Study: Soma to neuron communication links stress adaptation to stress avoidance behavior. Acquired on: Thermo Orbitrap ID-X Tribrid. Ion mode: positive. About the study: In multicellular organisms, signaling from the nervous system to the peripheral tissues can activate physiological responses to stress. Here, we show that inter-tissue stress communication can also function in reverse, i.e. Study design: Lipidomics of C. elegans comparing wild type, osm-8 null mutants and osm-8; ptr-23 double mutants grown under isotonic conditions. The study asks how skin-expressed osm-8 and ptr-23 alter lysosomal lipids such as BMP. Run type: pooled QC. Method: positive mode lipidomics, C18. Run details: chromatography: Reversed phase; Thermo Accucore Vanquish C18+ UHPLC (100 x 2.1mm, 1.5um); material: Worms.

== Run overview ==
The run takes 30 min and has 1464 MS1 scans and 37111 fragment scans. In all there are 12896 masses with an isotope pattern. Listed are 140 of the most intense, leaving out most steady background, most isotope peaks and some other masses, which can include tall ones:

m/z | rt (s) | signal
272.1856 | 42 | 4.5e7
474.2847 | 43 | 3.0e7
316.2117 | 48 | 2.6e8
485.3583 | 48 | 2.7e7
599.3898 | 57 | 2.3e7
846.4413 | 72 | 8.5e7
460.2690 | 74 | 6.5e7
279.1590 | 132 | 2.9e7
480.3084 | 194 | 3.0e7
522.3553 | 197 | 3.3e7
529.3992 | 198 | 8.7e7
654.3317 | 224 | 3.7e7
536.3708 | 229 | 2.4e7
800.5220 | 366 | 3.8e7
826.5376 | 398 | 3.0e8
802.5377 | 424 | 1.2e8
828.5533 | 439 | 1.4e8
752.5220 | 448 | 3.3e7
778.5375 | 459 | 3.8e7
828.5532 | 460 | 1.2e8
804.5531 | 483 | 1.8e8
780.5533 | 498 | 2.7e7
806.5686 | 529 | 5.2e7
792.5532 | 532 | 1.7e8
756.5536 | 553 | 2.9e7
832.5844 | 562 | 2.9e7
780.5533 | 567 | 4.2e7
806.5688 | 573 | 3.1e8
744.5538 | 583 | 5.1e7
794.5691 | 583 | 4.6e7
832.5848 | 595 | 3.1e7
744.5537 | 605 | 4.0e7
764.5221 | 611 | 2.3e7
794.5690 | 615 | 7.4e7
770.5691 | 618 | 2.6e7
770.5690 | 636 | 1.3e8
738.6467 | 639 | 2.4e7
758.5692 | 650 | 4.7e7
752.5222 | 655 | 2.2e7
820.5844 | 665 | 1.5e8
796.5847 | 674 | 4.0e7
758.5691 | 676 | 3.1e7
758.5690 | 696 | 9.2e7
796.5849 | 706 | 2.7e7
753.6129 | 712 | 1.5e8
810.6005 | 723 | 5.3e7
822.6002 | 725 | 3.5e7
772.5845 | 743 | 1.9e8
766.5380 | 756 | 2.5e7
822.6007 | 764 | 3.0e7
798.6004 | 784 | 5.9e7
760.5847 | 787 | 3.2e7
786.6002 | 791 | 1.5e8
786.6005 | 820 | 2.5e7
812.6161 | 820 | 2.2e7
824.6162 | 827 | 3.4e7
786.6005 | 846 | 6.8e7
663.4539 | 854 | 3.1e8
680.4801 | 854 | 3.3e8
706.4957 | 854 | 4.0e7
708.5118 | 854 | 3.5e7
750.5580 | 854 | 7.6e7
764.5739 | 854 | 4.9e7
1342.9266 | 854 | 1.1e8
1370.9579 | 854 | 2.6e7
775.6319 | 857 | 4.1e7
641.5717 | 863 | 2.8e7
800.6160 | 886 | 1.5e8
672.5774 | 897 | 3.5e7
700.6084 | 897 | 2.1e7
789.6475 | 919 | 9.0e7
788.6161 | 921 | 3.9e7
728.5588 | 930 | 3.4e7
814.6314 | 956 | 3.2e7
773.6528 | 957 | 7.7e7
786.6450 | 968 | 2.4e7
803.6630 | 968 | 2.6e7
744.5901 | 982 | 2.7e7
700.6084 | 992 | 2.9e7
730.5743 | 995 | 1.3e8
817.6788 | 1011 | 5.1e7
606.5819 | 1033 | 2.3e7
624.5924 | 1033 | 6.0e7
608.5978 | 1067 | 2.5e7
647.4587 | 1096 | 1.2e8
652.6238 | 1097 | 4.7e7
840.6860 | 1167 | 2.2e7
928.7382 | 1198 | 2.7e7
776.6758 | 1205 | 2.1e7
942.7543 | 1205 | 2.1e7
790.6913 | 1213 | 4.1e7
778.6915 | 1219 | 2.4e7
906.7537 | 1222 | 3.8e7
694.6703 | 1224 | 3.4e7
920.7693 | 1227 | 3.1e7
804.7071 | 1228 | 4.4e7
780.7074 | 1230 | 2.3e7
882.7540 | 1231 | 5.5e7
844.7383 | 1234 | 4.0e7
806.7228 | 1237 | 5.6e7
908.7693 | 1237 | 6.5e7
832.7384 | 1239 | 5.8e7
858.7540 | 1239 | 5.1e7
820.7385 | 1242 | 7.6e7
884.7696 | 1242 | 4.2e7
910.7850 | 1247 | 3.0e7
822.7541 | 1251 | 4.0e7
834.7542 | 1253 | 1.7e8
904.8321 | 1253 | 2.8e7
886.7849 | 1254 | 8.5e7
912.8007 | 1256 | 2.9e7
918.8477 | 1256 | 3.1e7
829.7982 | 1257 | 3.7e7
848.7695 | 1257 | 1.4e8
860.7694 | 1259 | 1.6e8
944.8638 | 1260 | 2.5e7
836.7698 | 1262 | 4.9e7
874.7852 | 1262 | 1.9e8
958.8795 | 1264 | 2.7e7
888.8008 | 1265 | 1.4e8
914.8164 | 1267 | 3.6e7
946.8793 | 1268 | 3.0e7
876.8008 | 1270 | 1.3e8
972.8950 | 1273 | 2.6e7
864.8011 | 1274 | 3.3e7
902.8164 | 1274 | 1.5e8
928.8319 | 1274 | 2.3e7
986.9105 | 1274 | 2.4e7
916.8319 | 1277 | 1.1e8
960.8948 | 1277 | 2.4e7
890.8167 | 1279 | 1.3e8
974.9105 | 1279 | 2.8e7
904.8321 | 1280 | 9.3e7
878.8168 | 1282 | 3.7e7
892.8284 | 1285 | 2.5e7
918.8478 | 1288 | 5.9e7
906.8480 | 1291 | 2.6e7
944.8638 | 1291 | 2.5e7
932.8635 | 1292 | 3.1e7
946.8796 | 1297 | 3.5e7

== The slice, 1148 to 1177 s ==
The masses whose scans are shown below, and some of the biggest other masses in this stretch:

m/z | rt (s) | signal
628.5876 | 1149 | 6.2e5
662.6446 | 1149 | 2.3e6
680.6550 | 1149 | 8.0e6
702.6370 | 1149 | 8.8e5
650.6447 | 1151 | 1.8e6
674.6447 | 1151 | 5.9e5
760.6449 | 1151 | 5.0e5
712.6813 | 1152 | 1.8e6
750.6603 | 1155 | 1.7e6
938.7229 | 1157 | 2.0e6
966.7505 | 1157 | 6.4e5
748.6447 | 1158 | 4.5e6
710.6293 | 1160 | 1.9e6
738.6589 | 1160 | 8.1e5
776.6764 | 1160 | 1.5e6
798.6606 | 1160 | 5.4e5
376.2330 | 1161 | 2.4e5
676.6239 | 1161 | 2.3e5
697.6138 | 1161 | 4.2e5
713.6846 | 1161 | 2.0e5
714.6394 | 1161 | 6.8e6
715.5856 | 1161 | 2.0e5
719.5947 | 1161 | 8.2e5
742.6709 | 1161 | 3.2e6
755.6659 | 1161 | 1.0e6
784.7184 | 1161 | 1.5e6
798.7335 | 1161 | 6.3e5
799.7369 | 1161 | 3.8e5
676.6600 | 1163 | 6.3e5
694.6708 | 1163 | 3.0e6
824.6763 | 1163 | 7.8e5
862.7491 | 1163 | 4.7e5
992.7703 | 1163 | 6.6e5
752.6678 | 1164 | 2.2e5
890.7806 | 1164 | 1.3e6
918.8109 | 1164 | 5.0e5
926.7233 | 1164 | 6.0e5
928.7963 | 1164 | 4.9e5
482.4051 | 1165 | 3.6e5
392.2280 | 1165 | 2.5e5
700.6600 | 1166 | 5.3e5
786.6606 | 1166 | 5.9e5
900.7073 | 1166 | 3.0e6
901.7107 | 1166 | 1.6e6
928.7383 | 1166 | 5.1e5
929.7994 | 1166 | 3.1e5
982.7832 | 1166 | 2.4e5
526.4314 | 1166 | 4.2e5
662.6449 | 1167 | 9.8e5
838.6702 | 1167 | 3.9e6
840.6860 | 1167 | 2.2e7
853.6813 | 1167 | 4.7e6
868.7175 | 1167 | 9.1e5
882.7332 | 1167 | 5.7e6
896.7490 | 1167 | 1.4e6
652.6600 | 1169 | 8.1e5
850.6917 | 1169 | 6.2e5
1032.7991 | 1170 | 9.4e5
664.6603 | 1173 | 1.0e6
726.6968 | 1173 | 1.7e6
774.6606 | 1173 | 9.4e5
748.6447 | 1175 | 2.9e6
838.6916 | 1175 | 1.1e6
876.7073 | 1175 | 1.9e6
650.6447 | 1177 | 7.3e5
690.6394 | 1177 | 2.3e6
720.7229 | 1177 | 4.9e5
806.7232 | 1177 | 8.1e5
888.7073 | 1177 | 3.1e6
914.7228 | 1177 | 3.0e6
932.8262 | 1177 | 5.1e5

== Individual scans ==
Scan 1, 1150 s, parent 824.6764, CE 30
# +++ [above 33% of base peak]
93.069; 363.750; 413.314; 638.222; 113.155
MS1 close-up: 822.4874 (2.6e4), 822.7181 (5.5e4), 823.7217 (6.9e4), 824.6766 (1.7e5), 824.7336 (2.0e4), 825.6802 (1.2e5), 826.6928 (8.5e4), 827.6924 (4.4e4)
Best ion formula, uncertain: C52H90NO6+. Much of the strong signal is not assigned to this ion.

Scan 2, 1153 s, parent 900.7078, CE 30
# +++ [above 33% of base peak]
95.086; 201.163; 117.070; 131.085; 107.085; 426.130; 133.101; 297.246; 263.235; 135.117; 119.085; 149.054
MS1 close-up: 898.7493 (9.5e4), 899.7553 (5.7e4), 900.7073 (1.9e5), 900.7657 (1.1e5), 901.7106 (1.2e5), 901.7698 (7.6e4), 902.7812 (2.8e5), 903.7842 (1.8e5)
Best ion formula, uncertain: C58H94NO6+.

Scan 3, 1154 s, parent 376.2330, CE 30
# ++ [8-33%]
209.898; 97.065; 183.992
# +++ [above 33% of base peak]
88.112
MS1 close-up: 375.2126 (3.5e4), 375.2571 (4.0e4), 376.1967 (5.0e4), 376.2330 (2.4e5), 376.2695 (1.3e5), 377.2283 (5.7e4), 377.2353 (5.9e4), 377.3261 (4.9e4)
Best ion formula, uncertain: C18H34NO7+. A better scan would help confirm this.

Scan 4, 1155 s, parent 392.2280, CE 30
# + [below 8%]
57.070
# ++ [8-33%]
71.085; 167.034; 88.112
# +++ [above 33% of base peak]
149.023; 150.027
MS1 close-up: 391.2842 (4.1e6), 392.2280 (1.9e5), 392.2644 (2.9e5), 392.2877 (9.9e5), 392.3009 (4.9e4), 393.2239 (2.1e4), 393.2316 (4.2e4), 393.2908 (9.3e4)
Best ion formula, uncertain: C18H34NO8+. Another ion of the same compound would help confirm this. The spectrum may be mixed.

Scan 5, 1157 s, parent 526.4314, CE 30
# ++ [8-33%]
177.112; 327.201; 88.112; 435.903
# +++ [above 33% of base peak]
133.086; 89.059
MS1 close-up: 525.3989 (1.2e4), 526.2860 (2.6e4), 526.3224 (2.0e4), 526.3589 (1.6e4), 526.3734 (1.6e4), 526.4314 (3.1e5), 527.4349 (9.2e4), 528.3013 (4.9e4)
Likely formula C27H56O8 ([M+NH4]+, ion C27H60NO8+). Likely class: Organooxygen compounds.
Structure candidates for C27H56O8 [M+NH4]+, most likely first: CCCCCCCCCCCCCOCCOCCOCCOCCOCCOCCOCCO: 0.19 | CCCCCCCCCCCC(C)OCCOCCOCCOCCOCCOCCOCCO (in silico): 0.10 | other: 0.71

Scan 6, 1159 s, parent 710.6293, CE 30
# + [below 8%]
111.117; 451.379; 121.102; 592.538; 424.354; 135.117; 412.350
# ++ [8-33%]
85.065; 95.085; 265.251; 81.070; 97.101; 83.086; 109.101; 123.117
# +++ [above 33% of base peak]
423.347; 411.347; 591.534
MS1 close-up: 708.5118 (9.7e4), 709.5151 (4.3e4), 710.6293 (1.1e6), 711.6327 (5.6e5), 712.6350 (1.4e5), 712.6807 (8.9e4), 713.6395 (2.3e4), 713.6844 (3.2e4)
Lipid: TG 40:1 (C43H80O6, [M+NH4]+).

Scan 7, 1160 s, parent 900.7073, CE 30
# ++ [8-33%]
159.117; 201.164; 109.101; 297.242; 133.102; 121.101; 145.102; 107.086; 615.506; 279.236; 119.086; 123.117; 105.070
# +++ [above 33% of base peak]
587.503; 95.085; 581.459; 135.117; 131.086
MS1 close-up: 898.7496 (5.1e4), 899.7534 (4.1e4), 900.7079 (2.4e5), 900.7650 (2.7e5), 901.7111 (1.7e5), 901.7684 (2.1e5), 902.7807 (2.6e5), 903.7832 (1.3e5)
Best ion formula, uncertain: C58H94NO6+. The spectrum may be mixed.

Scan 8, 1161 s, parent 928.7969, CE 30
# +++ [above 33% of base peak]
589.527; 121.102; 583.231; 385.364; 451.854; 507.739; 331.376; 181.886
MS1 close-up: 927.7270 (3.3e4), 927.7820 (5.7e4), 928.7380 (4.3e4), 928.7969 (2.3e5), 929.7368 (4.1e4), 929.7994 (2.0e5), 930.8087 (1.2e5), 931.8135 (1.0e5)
Composition C58H106NO7+; not identified further. A better scan would help confirm this. Much of the strong signal is not assigned to this ion.

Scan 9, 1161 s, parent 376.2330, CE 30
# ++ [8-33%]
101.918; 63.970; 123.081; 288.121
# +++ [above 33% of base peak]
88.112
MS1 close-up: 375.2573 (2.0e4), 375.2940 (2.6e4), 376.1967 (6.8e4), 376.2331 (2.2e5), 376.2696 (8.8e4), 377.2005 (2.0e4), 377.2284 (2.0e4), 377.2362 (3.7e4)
Best ion formula, uncertain: C18H34NO7+. A better scan would help confirm this.

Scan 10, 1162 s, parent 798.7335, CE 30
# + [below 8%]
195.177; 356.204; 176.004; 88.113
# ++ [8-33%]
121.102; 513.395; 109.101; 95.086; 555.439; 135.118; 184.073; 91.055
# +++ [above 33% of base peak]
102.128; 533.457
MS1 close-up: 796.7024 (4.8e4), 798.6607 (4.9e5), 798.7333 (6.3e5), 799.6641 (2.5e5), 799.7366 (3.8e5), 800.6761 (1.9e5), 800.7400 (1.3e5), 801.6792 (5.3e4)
Fragments with one fitting formula: 109.101 C8H13+, 102.128 C6H16N+, 95.086 C7H11+, 91.055 C7H7+.

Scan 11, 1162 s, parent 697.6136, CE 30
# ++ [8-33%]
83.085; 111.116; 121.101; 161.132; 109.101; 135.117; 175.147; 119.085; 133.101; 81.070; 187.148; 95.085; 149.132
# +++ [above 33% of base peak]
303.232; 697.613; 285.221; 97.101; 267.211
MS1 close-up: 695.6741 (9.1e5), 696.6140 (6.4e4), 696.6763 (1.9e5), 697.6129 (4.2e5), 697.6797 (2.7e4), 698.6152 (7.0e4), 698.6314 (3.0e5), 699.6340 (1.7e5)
Best ion formula, uncertain: C46H81O4+. Another ion of the same compound would help confirm this.

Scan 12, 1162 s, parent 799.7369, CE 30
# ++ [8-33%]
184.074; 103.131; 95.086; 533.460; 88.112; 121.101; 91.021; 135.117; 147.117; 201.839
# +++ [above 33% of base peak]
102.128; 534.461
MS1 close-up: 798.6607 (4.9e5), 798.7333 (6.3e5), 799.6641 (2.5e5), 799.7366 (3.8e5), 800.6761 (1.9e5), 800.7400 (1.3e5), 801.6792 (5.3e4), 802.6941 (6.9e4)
Fragments with one fitting formula: 135.117 C10H15+, 121.101 C9H13+, 102.128 C6H16N+, 95.086 C7H11+, 88.112 C5H14N+.

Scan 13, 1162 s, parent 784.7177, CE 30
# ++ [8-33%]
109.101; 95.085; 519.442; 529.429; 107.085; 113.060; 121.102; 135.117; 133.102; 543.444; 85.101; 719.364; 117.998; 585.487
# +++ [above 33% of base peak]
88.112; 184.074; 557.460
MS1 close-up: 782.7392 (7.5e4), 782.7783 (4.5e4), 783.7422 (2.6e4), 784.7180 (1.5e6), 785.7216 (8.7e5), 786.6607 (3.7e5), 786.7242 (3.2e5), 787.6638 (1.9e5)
Fragments with one fitting formula: 109.101 C8H13+, 107.085 C8H11+, 95.085 C7H11+, 88.112 C5H14N+, 85.101 C6H13+.

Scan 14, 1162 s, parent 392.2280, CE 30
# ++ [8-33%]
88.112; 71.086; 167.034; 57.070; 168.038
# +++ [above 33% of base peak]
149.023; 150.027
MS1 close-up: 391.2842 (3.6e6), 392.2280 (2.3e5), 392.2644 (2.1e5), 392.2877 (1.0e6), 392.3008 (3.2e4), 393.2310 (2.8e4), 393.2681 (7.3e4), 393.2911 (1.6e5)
Best ion formula, uncertain: C18H34NO8+. Another ion of the same compound would help confirm this. The spectrum may be mixed.

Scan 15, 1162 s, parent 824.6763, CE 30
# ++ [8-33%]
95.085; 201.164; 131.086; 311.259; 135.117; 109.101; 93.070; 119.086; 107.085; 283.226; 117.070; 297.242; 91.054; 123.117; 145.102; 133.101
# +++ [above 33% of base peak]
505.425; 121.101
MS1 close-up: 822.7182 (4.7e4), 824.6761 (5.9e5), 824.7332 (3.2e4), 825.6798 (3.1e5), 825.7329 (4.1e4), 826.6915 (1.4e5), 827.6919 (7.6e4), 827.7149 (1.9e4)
Composition C52H90NO6+; not identified further. Likely class: Glycerolipids.

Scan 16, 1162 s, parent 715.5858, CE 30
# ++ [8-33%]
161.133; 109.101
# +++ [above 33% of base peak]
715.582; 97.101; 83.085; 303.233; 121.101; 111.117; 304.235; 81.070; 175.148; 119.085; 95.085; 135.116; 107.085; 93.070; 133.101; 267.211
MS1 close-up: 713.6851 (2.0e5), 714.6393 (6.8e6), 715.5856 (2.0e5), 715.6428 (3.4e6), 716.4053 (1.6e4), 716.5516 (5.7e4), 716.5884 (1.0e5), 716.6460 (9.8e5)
Elutes with scan 6, and together they fit one molecule, C43H80O6, as [M+NH4]+ there and [M+Na]+ here. So this ion is probably C43H80NaO6+.

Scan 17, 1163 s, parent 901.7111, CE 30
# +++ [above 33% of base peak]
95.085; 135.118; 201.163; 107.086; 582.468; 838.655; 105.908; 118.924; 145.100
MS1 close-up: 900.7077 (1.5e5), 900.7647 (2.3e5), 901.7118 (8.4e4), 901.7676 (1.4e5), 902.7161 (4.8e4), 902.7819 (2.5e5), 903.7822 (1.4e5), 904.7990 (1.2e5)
Composition C58H94NO6+; not identified further. The selected precursor is its M+1 isotope peak. The spectrum may be mixed.

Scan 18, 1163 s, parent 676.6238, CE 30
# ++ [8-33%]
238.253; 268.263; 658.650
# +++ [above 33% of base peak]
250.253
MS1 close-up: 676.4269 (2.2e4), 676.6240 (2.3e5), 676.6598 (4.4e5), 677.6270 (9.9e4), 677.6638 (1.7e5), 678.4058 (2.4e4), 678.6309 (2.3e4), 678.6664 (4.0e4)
A weak lead: Cer 43:3;O3, C43H81NO4, [M+H]+. The spectrum may be mixed.

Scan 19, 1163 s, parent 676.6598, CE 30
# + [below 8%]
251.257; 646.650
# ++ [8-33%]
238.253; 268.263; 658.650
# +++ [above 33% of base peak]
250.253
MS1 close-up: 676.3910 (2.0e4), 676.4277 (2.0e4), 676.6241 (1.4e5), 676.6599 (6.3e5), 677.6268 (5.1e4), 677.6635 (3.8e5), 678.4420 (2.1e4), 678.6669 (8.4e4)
A weak lead: Cer 44:2;O2, C44H85NO3, [M+H]+.

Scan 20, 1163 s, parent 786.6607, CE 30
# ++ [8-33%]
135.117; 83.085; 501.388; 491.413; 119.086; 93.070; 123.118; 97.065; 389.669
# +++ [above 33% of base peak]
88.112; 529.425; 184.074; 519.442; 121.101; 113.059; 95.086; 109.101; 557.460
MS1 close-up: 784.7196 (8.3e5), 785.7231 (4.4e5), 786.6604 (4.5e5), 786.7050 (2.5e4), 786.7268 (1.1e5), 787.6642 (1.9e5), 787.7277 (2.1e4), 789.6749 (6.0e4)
Precursor ion composition C49H88NO6+; no structure assigned.

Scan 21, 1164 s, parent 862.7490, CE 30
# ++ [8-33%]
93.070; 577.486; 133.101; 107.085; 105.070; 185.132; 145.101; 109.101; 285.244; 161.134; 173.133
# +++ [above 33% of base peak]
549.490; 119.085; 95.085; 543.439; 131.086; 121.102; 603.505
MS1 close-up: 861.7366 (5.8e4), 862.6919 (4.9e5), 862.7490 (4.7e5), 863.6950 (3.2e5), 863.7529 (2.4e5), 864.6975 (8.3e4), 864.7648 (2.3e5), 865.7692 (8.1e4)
Composition C53H100NO7+; not identified further. The spectrum may be mixed.

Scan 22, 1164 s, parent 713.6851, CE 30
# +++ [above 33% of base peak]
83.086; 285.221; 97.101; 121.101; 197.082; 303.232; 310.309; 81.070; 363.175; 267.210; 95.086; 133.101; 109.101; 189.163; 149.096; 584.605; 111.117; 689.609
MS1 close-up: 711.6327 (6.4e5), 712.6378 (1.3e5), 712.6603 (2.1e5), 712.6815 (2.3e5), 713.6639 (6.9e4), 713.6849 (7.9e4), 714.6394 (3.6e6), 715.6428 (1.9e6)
Best ion formula, uncertain: C44H90NO5+. The selected precursor is its M+1 isotope peak.

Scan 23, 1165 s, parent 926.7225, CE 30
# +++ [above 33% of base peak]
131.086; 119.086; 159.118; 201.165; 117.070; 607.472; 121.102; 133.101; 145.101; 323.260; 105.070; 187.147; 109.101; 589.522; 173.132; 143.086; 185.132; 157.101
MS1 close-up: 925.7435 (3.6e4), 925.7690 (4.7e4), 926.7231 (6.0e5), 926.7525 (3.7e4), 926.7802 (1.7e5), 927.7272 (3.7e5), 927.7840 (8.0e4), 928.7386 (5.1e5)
Composition C60H96NO6+; not identified further. Likely class: Glycerolipids.

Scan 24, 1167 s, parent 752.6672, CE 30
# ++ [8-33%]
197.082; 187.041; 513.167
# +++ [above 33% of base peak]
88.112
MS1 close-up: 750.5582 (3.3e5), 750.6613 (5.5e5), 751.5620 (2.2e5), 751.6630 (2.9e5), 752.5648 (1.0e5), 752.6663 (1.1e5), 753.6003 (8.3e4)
Best ion formula, uncertain: C46H88NO6+. The selected precursor is its M+2 isotope peak.

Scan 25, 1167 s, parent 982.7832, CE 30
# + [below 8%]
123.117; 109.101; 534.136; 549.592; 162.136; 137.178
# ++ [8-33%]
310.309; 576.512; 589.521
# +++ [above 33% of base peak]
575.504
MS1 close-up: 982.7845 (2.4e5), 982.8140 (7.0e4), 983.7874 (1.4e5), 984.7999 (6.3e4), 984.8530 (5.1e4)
Tentatively CCCCCCC=CCCCCCCCC(=O)OC(COC(=O)CCCCCCCC=CCCCCCCCC)COP(=O)(O)OCCNC(=O)CCCCCCCCCCCCCCCCC or a related isomer (C57H108NO9P, [M+H]+). Likely class: Glycerophospholipids.

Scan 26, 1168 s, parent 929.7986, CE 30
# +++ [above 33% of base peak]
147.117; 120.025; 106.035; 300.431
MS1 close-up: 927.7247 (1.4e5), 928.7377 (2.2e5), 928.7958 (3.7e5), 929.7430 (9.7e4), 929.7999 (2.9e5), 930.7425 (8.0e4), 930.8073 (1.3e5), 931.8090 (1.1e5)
Best ion formula, uncertain: C58H106NO7+. The selected precursor is its M+1 isotope peak.

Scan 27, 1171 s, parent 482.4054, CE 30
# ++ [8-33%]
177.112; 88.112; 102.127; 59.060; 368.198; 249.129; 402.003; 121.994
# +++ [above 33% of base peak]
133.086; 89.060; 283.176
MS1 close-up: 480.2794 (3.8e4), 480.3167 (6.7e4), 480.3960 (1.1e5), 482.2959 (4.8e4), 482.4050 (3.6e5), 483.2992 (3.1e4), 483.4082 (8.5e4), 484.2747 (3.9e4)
Composition C25H56NO7+; not identified further.

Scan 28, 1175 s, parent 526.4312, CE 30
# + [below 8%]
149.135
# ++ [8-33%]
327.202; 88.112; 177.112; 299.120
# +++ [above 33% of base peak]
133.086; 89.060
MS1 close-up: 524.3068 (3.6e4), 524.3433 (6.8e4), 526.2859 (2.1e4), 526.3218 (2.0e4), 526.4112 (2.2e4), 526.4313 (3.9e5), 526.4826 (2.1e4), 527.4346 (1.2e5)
Composition C27H60NO8+; not identified further. Likely class: Organooxygen compounds.

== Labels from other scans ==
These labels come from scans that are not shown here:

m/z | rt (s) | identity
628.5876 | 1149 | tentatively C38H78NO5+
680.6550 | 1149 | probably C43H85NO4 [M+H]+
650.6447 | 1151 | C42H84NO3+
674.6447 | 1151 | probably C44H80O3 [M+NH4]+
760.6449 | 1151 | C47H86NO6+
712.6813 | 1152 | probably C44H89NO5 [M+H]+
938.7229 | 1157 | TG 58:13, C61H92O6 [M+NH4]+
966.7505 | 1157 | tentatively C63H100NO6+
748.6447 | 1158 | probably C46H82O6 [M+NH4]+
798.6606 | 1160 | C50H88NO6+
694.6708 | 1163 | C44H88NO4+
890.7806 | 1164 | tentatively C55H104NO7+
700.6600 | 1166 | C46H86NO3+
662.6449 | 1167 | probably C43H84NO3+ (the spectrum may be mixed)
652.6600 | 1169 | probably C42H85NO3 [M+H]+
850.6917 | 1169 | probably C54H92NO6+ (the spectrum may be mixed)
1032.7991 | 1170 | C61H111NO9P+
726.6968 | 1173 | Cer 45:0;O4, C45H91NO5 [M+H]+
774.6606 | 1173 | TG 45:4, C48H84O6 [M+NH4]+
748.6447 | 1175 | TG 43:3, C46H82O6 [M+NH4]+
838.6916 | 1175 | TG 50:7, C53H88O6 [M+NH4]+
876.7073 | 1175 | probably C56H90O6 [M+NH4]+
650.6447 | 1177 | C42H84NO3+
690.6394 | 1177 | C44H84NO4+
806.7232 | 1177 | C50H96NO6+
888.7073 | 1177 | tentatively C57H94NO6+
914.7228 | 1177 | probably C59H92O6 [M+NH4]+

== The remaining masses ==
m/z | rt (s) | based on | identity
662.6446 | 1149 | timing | probably [M+H-H2O]+ of the molecule that gives 680.6550 (C43H85NO4)
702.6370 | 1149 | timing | probably [M+Na]+ of the molecule that gives 680.6550 (C43H85NO4)
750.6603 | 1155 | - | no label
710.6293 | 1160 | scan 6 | TG 40:1, C43H80O6 [M+NH4]+
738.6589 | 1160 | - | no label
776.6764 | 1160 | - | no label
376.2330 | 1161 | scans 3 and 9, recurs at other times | tentatively C18H34NO7+ (perhaps background, or a peak's tail)
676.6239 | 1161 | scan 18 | tentatively Cer 43:3;O3, C43H81NO4 [M+H]+ (the spectrum may be mixed)
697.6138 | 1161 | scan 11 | tentatively C46H81O4+, which with 719.5947 and 714.6394 fits [M+H]+ of C46H80O4
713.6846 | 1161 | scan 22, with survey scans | probably an isotope peak of 712.6813
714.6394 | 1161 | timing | probably [M+NH4]+ of the molecule that gives 697.6138 (tentatively C46H80O4)
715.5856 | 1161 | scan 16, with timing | probably [M+Na]+ of the molecule that gives 710.6293 (TG 40:1)
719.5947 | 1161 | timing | probably [M+Na]+ of the molecule that gives 697.6138 (tentatively C46H80O4)
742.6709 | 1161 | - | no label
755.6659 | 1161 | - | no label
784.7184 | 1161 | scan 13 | no label
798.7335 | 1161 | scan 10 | no label
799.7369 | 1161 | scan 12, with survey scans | probably an isotope peak of 798.7335
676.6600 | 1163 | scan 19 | tentatively Cer 44:2;O2, C44H85NO3 [M+H]+
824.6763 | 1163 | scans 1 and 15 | tentatively C52H90NO6+ (the spectrum may be mixed)
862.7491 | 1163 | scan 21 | C53H100NO7+ (the spectrum may be mixed)
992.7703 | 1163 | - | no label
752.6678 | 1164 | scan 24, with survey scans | probably an isotope peak of 751.6638
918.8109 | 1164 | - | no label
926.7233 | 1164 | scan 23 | C60H96NO6+
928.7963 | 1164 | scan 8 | probably C58H106NO7+ (the spectrum may be mixed)
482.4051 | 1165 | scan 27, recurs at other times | C25H56NO7+ (perhaps background, or a peak's tail)
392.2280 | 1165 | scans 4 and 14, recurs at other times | tentatively C18H34NO8+ (the spectrum may be mixed) (perhaps background, or a peak's tail)
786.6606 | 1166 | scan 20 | C49H88NO6+
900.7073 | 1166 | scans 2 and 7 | tentatively C58H94NO6+
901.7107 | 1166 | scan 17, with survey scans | probably an isotope peak of 900.7073
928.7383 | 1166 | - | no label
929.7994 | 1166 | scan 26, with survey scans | probably an isotope peak of 928.7963
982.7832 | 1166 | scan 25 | tentatively CCCCCCC=CCCCCCCCC(=O)OC(COC(=O)CCCCCCCC=CCCCCCCCC)COP(=O)(O)OCCNC(=O)CCCCCCCCCCCCCCCCC or an isomer, C57H108NO9P [M+H]+
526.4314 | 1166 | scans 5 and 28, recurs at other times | probably C27H56O8 [M+NH4]+ (perhaps background, or a peak's tail)
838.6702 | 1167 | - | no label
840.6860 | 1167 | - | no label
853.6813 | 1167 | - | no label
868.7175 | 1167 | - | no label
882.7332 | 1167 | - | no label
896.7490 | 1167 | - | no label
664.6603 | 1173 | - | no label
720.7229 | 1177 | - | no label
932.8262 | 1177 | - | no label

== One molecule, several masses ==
- At 1149 s, 3 masses probably come from one molecule, C43H85NO4: 680.6550 [M+H]+, 702.6370 [M+Na]+ and 662.6446 [M+H-H2O]+.
- At 1160 s, 2 masses probably come from one molecule, TG 40:1 (C43H80O6): 710.6293 [M+NH4]+ and 715.5856 [M+Na]+.
- At 1161 s, 3 masses probably come from one molecule, C46H80O4: 697.6138 [M+H]+, 719.5947 [M+Na]+ and 714.6394 [M+NH4]+.